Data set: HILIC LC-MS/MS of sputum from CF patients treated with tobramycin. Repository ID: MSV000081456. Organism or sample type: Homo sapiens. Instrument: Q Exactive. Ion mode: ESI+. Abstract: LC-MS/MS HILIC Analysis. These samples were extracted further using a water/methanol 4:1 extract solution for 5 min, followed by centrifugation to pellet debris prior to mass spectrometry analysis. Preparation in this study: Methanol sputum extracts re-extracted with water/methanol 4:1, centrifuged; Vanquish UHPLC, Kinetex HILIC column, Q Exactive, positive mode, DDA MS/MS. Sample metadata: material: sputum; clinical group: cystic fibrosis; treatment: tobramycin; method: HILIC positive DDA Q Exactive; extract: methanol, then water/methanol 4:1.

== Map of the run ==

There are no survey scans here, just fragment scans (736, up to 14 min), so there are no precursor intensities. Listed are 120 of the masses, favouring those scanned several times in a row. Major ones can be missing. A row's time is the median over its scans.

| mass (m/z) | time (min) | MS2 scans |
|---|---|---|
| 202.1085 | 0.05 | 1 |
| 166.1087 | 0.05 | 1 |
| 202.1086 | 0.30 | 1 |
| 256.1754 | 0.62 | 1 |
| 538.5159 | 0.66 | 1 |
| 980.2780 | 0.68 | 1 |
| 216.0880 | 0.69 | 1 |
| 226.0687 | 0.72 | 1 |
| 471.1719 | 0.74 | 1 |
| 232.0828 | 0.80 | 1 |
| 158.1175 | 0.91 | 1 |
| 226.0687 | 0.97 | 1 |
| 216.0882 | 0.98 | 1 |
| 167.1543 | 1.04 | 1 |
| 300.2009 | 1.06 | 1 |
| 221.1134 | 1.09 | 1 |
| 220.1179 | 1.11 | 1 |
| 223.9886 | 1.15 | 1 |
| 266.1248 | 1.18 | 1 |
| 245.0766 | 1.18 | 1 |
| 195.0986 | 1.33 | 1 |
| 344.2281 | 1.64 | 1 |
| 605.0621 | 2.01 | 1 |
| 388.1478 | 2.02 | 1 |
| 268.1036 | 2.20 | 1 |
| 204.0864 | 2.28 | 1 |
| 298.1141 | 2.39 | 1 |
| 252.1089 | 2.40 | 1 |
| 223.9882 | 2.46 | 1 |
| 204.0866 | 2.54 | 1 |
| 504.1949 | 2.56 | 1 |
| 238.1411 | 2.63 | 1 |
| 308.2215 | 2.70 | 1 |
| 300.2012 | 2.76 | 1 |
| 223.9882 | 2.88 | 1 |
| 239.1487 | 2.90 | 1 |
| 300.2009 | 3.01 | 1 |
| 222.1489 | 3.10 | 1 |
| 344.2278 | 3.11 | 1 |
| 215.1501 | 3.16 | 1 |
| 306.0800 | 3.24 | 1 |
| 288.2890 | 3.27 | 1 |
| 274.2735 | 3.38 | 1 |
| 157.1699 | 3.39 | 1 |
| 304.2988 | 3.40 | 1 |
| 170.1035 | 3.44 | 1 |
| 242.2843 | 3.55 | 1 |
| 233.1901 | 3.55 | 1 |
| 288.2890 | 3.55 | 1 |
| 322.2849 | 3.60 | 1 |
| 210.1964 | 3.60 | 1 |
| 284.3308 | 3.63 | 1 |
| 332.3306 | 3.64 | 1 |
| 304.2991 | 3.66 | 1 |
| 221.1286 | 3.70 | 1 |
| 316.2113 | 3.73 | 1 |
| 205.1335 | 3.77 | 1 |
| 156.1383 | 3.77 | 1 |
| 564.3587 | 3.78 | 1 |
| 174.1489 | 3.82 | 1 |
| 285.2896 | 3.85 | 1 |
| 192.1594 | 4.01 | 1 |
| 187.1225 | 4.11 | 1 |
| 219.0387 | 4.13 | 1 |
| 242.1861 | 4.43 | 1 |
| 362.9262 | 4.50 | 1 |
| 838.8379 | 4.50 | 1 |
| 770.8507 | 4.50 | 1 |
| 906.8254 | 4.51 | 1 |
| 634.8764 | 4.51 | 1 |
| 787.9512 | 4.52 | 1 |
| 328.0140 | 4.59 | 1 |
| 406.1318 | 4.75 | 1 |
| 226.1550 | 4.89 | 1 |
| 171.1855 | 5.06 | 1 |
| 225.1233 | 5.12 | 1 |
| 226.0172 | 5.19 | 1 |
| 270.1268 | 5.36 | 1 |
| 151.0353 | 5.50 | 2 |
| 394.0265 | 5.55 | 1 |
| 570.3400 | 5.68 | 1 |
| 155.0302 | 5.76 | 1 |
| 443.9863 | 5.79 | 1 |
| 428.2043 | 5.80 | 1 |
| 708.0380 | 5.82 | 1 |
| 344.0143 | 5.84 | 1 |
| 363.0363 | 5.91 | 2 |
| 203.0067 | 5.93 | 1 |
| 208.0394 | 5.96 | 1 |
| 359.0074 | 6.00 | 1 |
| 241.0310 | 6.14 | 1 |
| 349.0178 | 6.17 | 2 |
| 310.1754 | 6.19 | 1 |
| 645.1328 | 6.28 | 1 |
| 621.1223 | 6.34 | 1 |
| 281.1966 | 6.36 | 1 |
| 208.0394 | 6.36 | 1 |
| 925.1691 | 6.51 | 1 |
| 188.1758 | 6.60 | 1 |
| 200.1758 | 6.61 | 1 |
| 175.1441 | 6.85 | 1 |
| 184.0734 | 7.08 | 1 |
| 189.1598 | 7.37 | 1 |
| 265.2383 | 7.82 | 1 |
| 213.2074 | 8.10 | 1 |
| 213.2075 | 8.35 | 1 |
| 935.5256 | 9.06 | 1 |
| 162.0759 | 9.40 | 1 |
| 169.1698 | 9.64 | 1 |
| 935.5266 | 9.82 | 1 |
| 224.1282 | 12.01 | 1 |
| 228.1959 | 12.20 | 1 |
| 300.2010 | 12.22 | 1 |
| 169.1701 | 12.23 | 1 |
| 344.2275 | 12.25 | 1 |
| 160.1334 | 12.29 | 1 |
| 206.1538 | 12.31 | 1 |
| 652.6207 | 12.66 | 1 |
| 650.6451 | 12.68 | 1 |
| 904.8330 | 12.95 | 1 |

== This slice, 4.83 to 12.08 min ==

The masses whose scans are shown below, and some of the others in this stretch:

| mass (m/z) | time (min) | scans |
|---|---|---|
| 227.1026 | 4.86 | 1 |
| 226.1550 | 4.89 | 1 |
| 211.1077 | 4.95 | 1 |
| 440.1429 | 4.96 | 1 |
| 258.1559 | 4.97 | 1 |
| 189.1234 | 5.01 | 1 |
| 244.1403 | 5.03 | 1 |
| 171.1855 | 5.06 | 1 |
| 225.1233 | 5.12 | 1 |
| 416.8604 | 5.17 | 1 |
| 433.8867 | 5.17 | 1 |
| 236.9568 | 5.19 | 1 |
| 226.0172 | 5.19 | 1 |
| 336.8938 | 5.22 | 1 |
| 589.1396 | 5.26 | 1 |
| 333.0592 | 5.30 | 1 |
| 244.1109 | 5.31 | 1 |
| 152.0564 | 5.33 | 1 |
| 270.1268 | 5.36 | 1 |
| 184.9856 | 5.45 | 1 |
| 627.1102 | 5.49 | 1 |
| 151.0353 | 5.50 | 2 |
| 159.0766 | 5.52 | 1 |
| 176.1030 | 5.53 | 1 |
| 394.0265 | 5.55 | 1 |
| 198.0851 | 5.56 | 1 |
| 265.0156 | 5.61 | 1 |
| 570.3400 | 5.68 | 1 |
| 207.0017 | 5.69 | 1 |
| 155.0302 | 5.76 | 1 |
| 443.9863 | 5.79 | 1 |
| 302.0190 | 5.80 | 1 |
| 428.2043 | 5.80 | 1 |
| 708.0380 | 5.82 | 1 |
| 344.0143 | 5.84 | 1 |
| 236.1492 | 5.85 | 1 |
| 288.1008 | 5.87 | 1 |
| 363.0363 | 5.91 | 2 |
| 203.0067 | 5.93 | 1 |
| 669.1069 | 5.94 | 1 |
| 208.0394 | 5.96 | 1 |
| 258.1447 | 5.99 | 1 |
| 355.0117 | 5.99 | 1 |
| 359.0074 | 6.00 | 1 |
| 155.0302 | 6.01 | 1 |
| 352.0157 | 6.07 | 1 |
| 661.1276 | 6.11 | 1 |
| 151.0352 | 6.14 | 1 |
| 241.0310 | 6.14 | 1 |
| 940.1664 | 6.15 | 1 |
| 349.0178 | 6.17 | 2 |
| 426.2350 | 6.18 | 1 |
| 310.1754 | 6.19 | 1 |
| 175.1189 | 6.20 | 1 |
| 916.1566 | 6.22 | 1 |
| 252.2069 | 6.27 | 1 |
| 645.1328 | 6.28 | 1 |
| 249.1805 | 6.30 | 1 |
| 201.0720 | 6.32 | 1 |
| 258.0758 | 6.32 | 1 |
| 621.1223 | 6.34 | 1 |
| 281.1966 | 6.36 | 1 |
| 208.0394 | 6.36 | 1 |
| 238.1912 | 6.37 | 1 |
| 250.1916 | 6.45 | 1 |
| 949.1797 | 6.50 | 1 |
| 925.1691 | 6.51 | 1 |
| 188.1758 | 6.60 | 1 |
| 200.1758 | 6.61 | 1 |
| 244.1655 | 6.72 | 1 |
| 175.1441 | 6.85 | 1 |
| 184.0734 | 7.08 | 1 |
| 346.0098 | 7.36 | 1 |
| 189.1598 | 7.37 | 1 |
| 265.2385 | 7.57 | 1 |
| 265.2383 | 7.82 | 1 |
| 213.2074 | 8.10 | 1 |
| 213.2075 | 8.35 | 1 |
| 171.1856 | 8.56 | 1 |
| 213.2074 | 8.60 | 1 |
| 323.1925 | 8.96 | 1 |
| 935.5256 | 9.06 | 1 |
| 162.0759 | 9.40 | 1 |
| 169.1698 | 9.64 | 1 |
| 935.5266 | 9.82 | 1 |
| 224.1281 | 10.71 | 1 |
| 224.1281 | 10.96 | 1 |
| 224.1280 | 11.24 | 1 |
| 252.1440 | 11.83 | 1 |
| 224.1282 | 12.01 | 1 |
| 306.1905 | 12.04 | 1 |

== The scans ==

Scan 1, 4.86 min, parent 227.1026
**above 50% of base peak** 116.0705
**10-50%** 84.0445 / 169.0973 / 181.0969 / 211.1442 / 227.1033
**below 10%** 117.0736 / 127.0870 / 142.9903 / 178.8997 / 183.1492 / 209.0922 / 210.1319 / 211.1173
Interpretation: Tentatively PyroGlu-Pro, O=C1CCC(C(=O)N2CCCC2C(=O)O)N1 or a related isomer (C10H14N2O4, [M+H]+). Class: Carboxylic acids and derivatives.
Candidates for C10H14N2O4 [M+H]+, with the chance of each:
PyroGlu-Pro, O=C1CCC(C(=O)N2CCCC2C(=O)O)N1: 9%
CC1=NC(C(=O)N2CCCC2C(=O)O)CO1: 4%
something else: 87%
Peaks:
m/z 84.0445 C4H6NO+
m/z 116.0705 C5H10NO2+
m/z 127.0870 C6H11N2O+
m/z 169.0973 C8H13N2O2+ (C2H2O2 lost)
m/z 181.0969 C9H13N2O2+ (CH2O2 lost)
m/z 209.0922 C10H13N2O3+ (H2O lost)
m/z 227.1033 C10H15N2O4+ precursor

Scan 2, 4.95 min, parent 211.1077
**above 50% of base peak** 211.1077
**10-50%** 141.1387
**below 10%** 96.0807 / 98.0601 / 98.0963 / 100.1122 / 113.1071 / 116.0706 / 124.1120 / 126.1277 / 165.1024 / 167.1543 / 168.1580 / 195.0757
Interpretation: Best ion formula, uncertain: C10H15N2O3+. This scan alone may not settle the call.
Peaks:
m/z 96.0807 C6H10N+
m/z 98.0601 C5H8NO+
m/z 98.0963 C6H12N+
m/z 113.1071 C6H13N2+ (C4H2O3 lost)
m/z 116.0706 C5H10NO2+ (C5H5NO lost)
m/z 124.1120 C8H14N+ (C2HNO3 lost)
m/z 165.1024 C9H13N2O+ (CH2O2 lost)
m/z 195.0757 C9H11N2O3+ (CH4 lost)
m/z 211.1077 C10H15N2O3+ precursor

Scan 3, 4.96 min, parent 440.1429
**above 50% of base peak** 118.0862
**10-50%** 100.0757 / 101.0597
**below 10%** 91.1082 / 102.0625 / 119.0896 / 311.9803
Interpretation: By mass alone: 118.0862 C5H12NO2+, 101.0597 C5H9O2+, 100.0757 C5H10NO+. Ranked ion formulas (unconfirmed): C26H22N3O2S+, score 0.30.

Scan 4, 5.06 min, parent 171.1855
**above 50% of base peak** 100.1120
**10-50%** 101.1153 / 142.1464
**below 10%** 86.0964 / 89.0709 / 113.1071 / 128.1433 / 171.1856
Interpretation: Ion C10H23N2+, likely [M+H]+ of C10H22N2; structure open.
Peaks:
m/z 100.1120 C6H14N+ (C4H9N lost)
m/z 171.1856 C10H23N2+ precursor

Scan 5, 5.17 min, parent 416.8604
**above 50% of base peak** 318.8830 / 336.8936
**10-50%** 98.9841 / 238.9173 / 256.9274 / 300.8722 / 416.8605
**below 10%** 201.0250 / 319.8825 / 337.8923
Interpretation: Likely inorganic or metal-containing ion.

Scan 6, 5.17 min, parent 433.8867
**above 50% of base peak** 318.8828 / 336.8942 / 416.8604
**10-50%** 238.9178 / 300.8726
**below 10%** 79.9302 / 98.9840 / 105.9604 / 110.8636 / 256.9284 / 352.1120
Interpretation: Likely inorganic or metal-containing ion.

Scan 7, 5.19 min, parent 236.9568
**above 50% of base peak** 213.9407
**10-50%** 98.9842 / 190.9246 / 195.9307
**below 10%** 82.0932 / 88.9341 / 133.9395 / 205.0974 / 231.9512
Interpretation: Likely inorganic or metal-containing ion.

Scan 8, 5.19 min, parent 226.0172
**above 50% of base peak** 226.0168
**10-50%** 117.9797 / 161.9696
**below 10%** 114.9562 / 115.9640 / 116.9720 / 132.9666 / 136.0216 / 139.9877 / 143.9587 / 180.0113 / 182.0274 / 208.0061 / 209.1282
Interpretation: Losses from the precursor: H2O to 208.0061, CO2 to 182.0274, CH2O2 to 180.0113.

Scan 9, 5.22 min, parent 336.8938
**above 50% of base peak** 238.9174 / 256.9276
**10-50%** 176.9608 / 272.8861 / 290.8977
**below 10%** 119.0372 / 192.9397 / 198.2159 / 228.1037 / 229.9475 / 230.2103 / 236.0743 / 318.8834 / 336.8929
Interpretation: Likely inorganic or metal-containing ion.

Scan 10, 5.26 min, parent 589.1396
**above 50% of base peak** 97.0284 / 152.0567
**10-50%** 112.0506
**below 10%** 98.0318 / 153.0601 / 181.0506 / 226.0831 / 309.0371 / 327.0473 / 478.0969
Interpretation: Tentatively Nc1ccn(C2OC(COP(=O)(O)OC3C(CO)OC(n4cnc5c(=O)[nH]c(N)nc54)C3O)C(O)C2O)c(=O)n1 or a related isomer (C19H25N8O12P, [M+H]+). Class: Pyrimidine nucleotides.
Candidates for C19H25N8O12P [M+H]+, with the chance of each:
Nc1ccn(C2OC(COP(=O)(O)OC3C(CO)OC(n4cnc5c(=O)[nH]c(N)nc54)C3O)C(O)C2O)c(=O)n1: 16%
Nc1ccn(C2OC(CO)C(OP(=O)(O)OCC3OC(n4cnc5c(=O)[nH]c(N)nc54)C(O)C3O)C2O)c(=O)n1: 6%
N=c1ccn(C2OC(CO)C(O)C2OP(=O)(O)OCC2OC(n3cnc4c(O)nc(=N)[nH]c43)C(O)C2O)c(O)n1: 3%
something else: 75%
Peaks:
m/z 97.0284 C5H5O2+
m/z 112.0506 C4H6N3O+
m/z 152.0567 C5H6N5O+

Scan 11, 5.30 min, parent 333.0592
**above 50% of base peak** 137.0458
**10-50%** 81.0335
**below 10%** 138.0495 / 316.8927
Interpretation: [M+H]+ of C10H13N4O7P, probably 2'-Deoxyinosine-5'-monophosphate, O=c1nc[nH]c2c1ncn2C1CC(O)C(COP(=O)(O)O)O1.
Candidates for C10H13N4O7P [M+H]+, with the chance of each:
2'-Deoxyinosine-5'-monophosphate, O=c1nc[nH]c2c1ncn2C1CC(O)C(COP(=O)(O)O)O1: 83%
something else: 17%
Peaks:
m/z 81.0335 C5H5O+
m/z 137.0458 C5H5N4O+ (*n1cnc2c(=O)nc[nH]c21)

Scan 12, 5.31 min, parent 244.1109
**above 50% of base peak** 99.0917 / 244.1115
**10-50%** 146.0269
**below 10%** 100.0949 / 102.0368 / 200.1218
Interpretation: Best ion formula, uncertain: C10H18N3O2S+.
Peaks:
m/z 99.0917 C5H11N2+
m/z 102.0368 C4H8NS+
m/z 146.0269 C5H8NO2S+ (C5H10N2 lost)
m/z 200.1218 C9H18N3S+ (CO2 lost)
m/z 244.1115 C10H18N3O2S+ precursor

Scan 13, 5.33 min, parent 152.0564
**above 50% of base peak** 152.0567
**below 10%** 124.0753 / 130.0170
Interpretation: Composition C5H6N5O+; not identified further. This scan alone may not settle the call.

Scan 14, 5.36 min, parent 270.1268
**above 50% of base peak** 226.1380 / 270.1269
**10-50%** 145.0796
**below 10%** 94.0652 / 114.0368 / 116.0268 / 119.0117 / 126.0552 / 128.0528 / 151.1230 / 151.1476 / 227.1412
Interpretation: Losses from the precursor: CO2 to 226.1380. Ranked ion formulas (unconfirmed): C12H20N3O2S+, score 0.79. Top candidate: [M+H]+ of C12H19N3O2S. Under C12H20N3O2S+: fragments: 226.1380 C11H20N3S+, 151.1476 C11H19+, 151.1230 C9H15N2+, 145.0796 C6H13N2S+, 128.0528 C6H10NS+, 126.0552 C6H8NO2+, 116.0268 C3H6N3S+, 114.0368 C5H8NS+, 94.0652 C6H8N+.

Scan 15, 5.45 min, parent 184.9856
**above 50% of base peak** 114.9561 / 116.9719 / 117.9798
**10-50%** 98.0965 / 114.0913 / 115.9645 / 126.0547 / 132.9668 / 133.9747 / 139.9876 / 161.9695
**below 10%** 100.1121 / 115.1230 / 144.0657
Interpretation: Likely inorganic or metal-containing ion.

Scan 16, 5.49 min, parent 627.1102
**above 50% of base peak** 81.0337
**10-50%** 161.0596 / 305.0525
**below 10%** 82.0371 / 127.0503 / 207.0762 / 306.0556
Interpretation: Ion C20H29N4O15P2+, likely [M+H]+ of C20H28N4O15P2; structure open. Class: Pyrimidine nucleotides.
Candidates for C20H28N4O15P2 [M+H]+, with the chance of each:
Cc1cn(C2CC(O)C(COP(=O)(O)OC3CC(n4cc(C)c(=O)[nH]c4=O)OC3COP(=O)(O)O)O2)c(=O)[nH]c1=O: 22%
Cc1cn(C2CC(OP(=O)(O)O)C(COP(=O)(O)OC3CC(n4cc(C)c(=O)[nH]c4=O)OC3CO)O2)c(=O)[nH]c1=O: 6%
Cc1cn(C2CC(O)C(COP(=O)(O)OP(=O)(O)OCC3OC(n4cc(C)c(=O)[nH]c4=O)CC3O)O2)c(=O)[nH]c1=O: 4%
Cc1cn(C2CC(O)C(COP(=O)(O)OC3OC(n4cc(C)c(=O)[nH]c4=O)CC3COP(=O)(O)O)O2)c(=O)[nH]c1=O: 4%
something else: 64%
Peaks:
m/z 81.0337 C5H5O+

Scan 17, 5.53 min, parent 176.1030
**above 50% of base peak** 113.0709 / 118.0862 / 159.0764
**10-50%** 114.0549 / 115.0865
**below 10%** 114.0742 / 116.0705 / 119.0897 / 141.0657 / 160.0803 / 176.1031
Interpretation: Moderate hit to Citrulline, NC(=O)NCCCC(N)C(=O)O; C6H13N3O3 as [M+H]+. The formula is firmer than the structure. (Organic acids and derivatives / Carboxylic acids and derivatives).
Peaks:
m/z 113.0709 C5H9N2O+ (CH5NO2 lost)
m/z 114.0549 C5H8NO2+ (CH6N2O lost)
m/z 115.0865 C5H11N2O+ (CH3NO2 lost)
m/z 116.0705 C5H10NO2+ (CH4N2O lost)
m/z 118.0862 C5H12NO2+ (CH2N2O lost)
m/z 141.0657 C6H9N2O2+ (H2O + NH3 lost)
m/z 159.0764 C6H11N2O3+ (NH3 lost)
m/z 176.1031 C6H14N3O3+ precursor

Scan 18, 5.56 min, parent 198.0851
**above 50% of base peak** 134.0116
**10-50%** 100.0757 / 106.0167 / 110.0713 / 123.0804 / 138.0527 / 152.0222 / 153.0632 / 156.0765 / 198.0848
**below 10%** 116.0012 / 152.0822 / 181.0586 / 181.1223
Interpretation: Comes out with scan 17, and the two masses fit one molecule, C6H13N3O3, as [M+H]+ there and [M+Na]+ here. The ion is then C6H13N3NaO3+.

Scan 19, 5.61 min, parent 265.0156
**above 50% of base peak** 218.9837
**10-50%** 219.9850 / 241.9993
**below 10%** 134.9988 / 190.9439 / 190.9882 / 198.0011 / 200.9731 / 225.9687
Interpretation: Likely metal adduct ion.

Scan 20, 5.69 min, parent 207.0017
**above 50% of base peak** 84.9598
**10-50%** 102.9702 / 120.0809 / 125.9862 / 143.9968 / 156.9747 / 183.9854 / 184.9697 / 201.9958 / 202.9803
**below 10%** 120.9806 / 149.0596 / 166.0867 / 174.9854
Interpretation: No confident match or formula.

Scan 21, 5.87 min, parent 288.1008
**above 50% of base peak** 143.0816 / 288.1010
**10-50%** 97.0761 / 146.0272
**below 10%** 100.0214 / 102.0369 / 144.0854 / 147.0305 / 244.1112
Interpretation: Ranked ion formulas (unconfirmed): C11H18N3O4S+, score 0.67. Top candidate: [M+H]+ of C11H17N3O4S. Under C11H18N3O4S+: peaks explained: 244.1112 C10H18N3O2S+, 146.0272 C5H8NO2S+, 143.0816 C6H11N2O2+, 102.0369 C4H8NS+, 100.0214 C4H6NS+, 97.0761 C5H9N2+.

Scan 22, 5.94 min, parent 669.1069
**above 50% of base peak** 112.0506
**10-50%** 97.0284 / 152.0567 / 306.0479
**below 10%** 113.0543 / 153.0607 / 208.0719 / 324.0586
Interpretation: Ion C19H27N8O15P2+, likely [M+H]+ of C19H26N8O15P2; structure open. Class: Pyrimidine nucleotides.
Candidates for C19H26N8O15P2 [M+H]+, with the chance of each:
Nc1ccn(C2OC(COP(=O)(O)O)C(OP(=O)(O)OCC3OC(n4cnc5c(=O)[nH]c(N)nc54)C(O)C3O)C2O)c(=O)n1: 22%
Nc1ccn(C2OC(CO)C(OP(=O)(O)OCC3OC(n4cnc5c(=O)[nH]c(N)nc54)C(O)C3OP(=O)(O)O)C2O)c(=O)n1: 6%
Nc1ccn(C2OC(COP(=O)(O)OC3C(CO)OC(n4cnc5c(=O)[nH]c(N)nc54)C3O)C(OP(=O)(O)O)C2O)c(=O)n1 (in silico): 3%
something else: 69%
Peaks:
m/z 97.0284 C5H5O2+
m/z 112.0506 C4H6N3O+
m/z 152.0567 C5H6N5O+

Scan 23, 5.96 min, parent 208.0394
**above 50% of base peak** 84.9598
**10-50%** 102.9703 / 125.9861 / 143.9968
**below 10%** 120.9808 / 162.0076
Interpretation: Reads as calcium adduct ion (CaC7H10N3O2+).

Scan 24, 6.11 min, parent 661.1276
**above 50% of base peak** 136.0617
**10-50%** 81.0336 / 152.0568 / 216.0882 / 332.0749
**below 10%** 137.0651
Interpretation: Tentatively Nc1nc2c(ncn2C2CC(OP(=O)(O)OCC3OC(n4cnc5c(N)ncnc54)CC3O)C(COP(=O)(O)O)O2)c(=O)[nH]1 or a related isomer (C20H26N10O12P2, [M+H]+). Class: Purine nucleotides.
Candidates for C20H26N10O12P2 [M+H]+, with the chance of each:
Nc1nc2c(ncn2C2CC(OP(=O)(O)OCC3OC(n4cnc5c(N)ncnc54)CC3O)C(COP(=O)(O)O)O2)c(=O)[nH]1: 13%
something else: 87%
Peaks:
m/z 81.0336 C5H5O+
m/z 136.0617 C5H6N5+
m/z 152.0568 C5H6N5O+

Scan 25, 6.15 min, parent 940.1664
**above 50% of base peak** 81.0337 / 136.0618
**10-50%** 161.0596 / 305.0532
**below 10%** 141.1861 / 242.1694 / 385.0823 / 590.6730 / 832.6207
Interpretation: By mass alone: 136.0618 C5H6N5+, 81.0337 C5H5O+.

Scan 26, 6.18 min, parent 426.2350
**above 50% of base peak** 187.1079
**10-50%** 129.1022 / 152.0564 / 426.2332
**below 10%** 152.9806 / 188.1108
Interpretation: Ion C19H32N5O6+, likely [M+H]+ of C19H31N5O6; structure open. This scan alone may not settle the call.
Candidates for C19H31N5O6 [M+H]+, with the chance of each:
CC(NC(=O)C1CCCN1C(=O)C(CCCCN)NC(=O)C1CCC(=O)N1)C(=O)O (in silico): 16%
something else: 84%
Peaks:
m/z 129.1022 C6H13N2O+
m/z 152.0564 C5H6N5O+
m/z 187.1079 C8H15N2O3+
m/z 426.2332 C19H32N5O6+ precursor

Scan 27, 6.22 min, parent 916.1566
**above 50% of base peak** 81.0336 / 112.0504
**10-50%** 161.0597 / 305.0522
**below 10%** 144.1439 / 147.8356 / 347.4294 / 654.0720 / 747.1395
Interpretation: By mass alone: 112.0504 C4H6N3O+, 81.0336 C5H5O+.

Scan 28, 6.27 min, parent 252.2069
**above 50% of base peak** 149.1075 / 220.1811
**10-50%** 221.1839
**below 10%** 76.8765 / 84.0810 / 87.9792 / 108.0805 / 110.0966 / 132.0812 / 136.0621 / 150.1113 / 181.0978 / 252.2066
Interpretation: Losses from the precursor: CH4O to 220.1811. Ranked ion formulas (unconfirmed): C14H26N3O+, score 0.71. Top candidate: [M+H]+ of C14H25N3O. Under C14H26N3O+: peaks explained: 220.1811 C13H22N3+, 149.1075 C9H13N2+, 132.0812 C9H10N+, 110.0966 C7H12N+, 108.0805 C7H10N+, 84.0810 C5H10N+.

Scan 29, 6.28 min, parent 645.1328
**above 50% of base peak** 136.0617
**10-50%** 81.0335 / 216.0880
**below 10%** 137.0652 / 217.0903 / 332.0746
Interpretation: Ion C20H27N10O11P2+, likely [M+H]+ of C20H26N10O11P2; structure open. Class: Purine nucleotides.
Candidates for C20H26N10O11P2 [M+H]+, with the chance of each:
dAp-dAp, Nc1ncnc2c1ncn2C1CC(O)C(COP(=O)(O)OC2CC(n3cnc4c(N)ncnc43)OC2COP(=O)(O)O)O1: 21%
Nc1ncnc2c1ncn2C1CC(O)C(COP(=O)(O)OP(=O)(O)OCC2OC(n3cnc4c(N)ncnc43)CC2O)O1: 6%
Nc1ncnc2c1ncn2C1CC(OP(=O)(O)O)C(COP(=O)(O)OC2CC(n3cnc4c(N)ncnc43)OC2CO)O1: 4%
something else: 69%
Peaks:
m/z 81.0335 C5H5O+
m/z 136.0617 C5H6N5+

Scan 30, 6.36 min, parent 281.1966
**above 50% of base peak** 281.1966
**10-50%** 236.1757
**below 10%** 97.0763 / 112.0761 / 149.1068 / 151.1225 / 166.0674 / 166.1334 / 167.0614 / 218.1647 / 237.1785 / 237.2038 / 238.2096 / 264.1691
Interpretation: Losses from the precursor: CH3NO to 236.1757. Ranked ion formulas (unconfirmed): C14H25N4O2+, score 0.88. Top candidate: [M+H]+ of C14H24N4O2. Under C14H25N4O2+: assigned product ions: 236.1757 C13H22N3O+, 166.1334 C9H16N3+, 149.1068 C9H13N2+, 112.0761 C6H10NO+.

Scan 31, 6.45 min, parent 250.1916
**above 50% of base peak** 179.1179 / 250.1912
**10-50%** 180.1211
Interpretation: Ion C14H24N3O+, likely [M+H]+ of C14H23N3O; structure open.
Peaks:
m/z 179.1179 C10H15N2O+ (C4H9N lost)
m/z 250.1912 C14H24N3O+ precursor

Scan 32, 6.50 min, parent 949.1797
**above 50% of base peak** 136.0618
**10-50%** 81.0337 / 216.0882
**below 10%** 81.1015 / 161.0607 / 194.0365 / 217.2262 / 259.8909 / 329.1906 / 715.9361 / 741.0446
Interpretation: By mass alone: 136.0618 C5H6N5+, 81.0337 C5H5O+.

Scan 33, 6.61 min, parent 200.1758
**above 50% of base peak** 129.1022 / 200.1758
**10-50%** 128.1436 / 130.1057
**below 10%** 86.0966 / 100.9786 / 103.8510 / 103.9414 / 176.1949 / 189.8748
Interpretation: Best ion formula, uncertain: C10H22N3O+.
Peaks:
m/z 86.0966 C5H12N+
m/z 128.1436 C8H18N+ (C2H4N2O lost)
m/z 129.1022 C6H13N2O+ (C4H9N lost)
m/z 200.1758 C10H22N3O+ precursor

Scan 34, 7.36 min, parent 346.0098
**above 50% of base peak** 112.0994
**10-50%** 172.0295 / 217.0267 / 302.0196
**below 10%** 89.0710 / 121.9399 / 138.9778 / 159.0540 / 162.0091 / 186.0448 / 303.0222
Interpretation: Losses from the precursor: CO2 to 302.0196. By mass alone: 89.0710 C3H9N2O+.

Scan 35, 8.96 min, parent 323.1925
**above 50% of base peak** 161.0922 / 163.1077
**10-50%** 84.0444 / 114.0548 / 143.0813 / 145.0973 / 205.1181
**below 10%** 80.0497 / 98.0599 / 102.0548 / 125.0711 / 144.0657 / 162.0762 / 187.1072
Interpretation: [M+H]+ of C12H26N4O6, probably Neamine, NCC1OC(OC2C(N)CC(N)C(O)C2O)C(N)C(O)C1O. Class: Organooxygen compounds.
Candidates for C12H26N4O6 [M+H]+, with the chance of each:
Neamine, NCC1OC(OC2C(N)CC(N)C(O)C2O)C(N)C(O)C1O: 71%
NC1CC(N)C(OC2OC(CO)C(O)C(N)C2N)C(O)C1O: 4%
NCC1OC(OC2C(O)C(N)CC(N)C2O)C(N)C(O)C1O: 3%
something else: 22%
Peaks:
m/z 80.0497 C5H6N+
m/z 84.0444 C4H6NO+
m/z 98.0599 C5H8NO+
m/z 102.0548 C4H8NO2+
m/z 114.0548 C5H8NO2+
m/z 143.0813 C6H11N2O2+
m/z 144.0657 C6H10NO3+
m/z 145.0973 C6H13N2O2+ (*C1C(N)CC(N)C(O)C1O)
m/z 161.0922 C6H13N2O3+
m/z 162.0762 C6H12NO4+
m/z 163.1077 C6H15N2O3+
m/z 187.1072 C8H15N2O3+
m/z 205.1181 C8H17N2O4+

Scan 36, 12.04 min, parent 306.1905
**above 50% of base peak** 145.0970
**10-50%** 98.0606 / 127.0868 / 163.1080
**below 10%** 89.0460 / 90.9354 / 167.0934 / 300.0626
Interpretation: By mass alone: 145.0970 C6H13N2O2+, 127.0868 C6H11N2O+, 98.0606 C5H8NO+.

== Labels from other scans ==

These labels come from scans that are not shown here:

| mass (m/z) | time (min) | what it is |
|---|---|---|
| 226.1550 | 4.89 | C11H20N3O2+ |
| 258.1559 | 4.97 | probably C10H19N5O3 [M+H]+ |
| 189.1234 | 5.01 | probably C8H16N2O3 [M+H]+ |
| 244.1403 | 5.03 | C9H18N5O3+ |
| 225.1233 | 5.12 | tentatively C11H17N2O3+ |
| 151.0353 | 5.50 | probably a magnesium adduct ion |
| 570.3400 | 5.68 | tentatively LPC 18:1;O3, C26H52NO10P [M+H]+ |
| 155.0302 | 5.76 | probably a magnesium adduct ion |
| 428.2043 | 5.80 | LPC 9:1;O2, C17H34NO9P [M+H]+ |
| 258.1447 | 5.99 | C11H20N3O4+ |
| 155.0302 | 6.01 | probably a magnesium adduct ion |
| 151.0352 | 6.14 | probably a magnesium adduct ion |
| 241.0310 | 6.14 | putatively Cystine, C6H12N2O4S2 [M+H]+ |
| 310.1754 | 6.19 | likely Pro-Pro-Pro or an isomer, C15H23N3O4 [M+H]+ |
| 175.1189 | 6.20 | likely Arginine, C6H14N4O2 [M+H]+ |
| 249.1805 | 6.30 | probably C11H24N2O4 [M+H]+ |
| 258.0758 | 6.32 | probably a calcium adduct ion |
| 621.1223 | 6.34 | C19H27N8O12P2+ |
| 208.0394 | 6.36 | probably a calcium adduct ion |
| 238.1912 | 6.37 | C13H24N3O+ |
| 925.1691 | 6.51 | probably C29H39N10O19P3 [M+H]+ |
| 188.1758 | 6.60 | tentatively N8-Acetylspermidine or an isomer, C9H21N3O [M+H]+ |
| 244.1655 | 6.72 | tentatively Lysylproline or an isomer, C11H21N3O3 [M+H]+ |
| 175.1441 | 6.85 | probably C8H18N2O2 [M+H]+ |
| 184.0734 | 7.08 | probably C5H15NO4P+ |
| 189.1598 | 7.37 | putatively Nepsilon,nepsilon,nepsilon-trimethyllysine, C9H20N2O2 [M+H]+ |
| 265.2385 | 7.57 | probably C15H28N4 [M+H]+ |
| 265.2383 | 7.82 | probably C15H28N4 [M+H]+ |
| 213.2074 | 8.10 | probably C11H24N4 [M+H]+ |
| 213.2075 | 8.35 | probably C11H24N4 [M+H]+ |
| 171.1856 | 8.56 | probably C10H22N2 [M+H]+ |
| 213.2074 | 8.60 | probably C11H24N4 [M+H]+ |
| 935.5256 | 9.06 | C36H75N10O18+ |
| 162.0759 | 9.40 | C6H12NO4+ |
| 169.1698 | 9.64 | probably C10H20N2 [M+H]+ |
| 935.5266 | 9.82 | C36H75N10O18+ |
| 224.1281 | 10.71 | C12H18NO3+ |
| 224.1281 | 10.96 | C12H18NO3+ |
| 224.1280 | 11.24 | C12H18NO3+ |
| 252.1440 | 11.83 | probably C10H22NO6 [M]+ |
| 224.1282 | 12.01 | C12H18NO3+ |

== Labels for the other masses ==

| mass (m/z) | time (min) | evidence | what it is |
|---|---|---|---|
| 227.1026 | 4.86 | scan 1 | tentatively PyroGlu-Pro or an isomer, C10H14N2O4 [M+H]+ |
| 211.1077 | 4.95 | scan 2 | tentatively C10H15N2O3+ |
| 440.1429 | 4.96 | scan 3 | unknown |
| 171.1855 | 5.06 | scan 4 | probably C10H22N2 [M+H]+ |
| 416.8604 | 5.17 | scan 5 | probably an inorganic or metal-containing ion |
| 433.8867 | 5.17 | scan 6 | probably an inorganic or metal-containing ion |
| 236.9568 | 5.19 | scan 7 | probably an inorganic or metal-containing ion |
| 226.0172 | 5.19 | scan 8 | unknown |
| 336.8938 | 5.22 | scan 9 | probably an inorganic or metal-containing ion |
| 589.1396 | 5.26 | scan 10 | tentatively Nc1ccn(C2OC(COP(=O)(O)OC3C(CO)OC(n4cnc5c(=O)[nH]c(N)nc54)C3O)C(O)C2O)c(=O)n1 or an isomer, C19H25N8O12P [M+H]+ |
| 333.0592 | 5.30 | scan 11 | likely 2'-Deoxyinosine-5'-monophosphate, C10H13N4O7P [M+H]+ |
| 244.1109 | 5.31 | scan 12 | tentatively C10H18N3O2S+ |
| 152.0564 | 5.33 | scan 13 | probably C5H6N5O+ |
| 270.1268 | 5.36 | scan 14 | unknown |
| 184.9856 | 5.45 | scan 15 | probably an inorganic or metal-containing ion |
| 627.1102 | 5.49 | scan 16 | probably C20H28N4O15P2 [M+H]+ |
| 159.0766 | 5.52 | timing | probably [M+H-NH3]+ of the molecule that gives 176.1030 (tentatively Citrulline or an isomer) |
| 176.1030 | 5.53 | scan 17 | tentatively Citrulline or an isomer, C6H13N3O3 [M+H]+ |
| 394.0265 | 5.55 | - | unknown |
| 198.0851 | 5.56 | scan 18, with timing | probably [M+Na]+ of the molecule that gives 176.1030 (tentatively Citrulline or an isomer) |
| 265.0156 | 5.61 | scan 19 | probably a metal adduct ion |
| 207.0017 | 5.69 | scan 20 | unknown |
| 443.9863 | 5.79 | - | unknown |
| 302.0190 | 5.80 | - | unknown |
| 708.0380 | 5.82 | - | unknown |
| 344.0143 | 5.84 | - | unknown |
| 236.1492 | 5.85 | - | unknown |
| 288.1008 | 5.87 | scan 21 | unknown |
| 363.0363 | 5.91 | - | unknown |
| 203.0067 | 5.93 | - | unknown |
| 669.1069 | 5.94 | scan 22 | probably C19H26N8O15P2 [M+H]+ |
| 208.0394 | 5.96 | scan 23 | probably a calcium adduct ion |
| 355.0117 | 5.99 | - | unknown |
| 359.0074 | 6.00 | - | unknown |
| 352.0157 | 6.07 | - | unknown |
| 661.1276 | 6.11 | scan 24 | tentatively Nc1nc2c(ncn2C2CC(OP(=O)(O)OCC3OC(n4cnc5c(N)ncnc54)CC3O)C(COP(=O)(O)O)O2)c(=O)[nH]1 or an isomer, C20H26N10O12P2 [M+H]+ |
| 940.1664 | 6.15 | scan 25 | unknown |
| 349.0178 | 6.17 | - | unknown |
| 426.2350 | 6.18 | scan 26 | probably C19H31N5O6 [M+H]+ |
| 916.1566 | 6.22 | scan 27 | unknown |
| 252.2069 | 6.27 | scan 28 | unknown |
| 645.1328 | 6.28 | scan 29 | probably C20H26N10O11P2 [M+H]+ |
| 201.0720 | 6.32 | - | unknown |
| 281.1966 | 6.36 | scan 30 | unknown |
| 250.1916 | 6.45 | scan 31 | probably C14H23N3O [M+H]+ |
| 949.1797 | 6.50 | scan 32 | unknown |
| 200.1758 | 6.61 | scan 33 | tentatively C10H22N3O+ |
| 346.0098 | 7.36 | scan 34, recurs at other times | unknown (perhaps background, or a peak's tail) |
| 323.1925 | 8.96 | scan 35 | likely Neamine, C12H26N4O6 [M+H]+ |
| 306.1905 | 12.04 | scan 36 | unknown |

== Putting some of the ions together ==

- At 5.53 min, 3 masses probably come from one molecule, tentatively Citrulline or an isomer (C6H13N3O3): 176.1030 [M+H]+, 198.0851 [M+Na]+ and 159.0766 [M+H-NH3]+.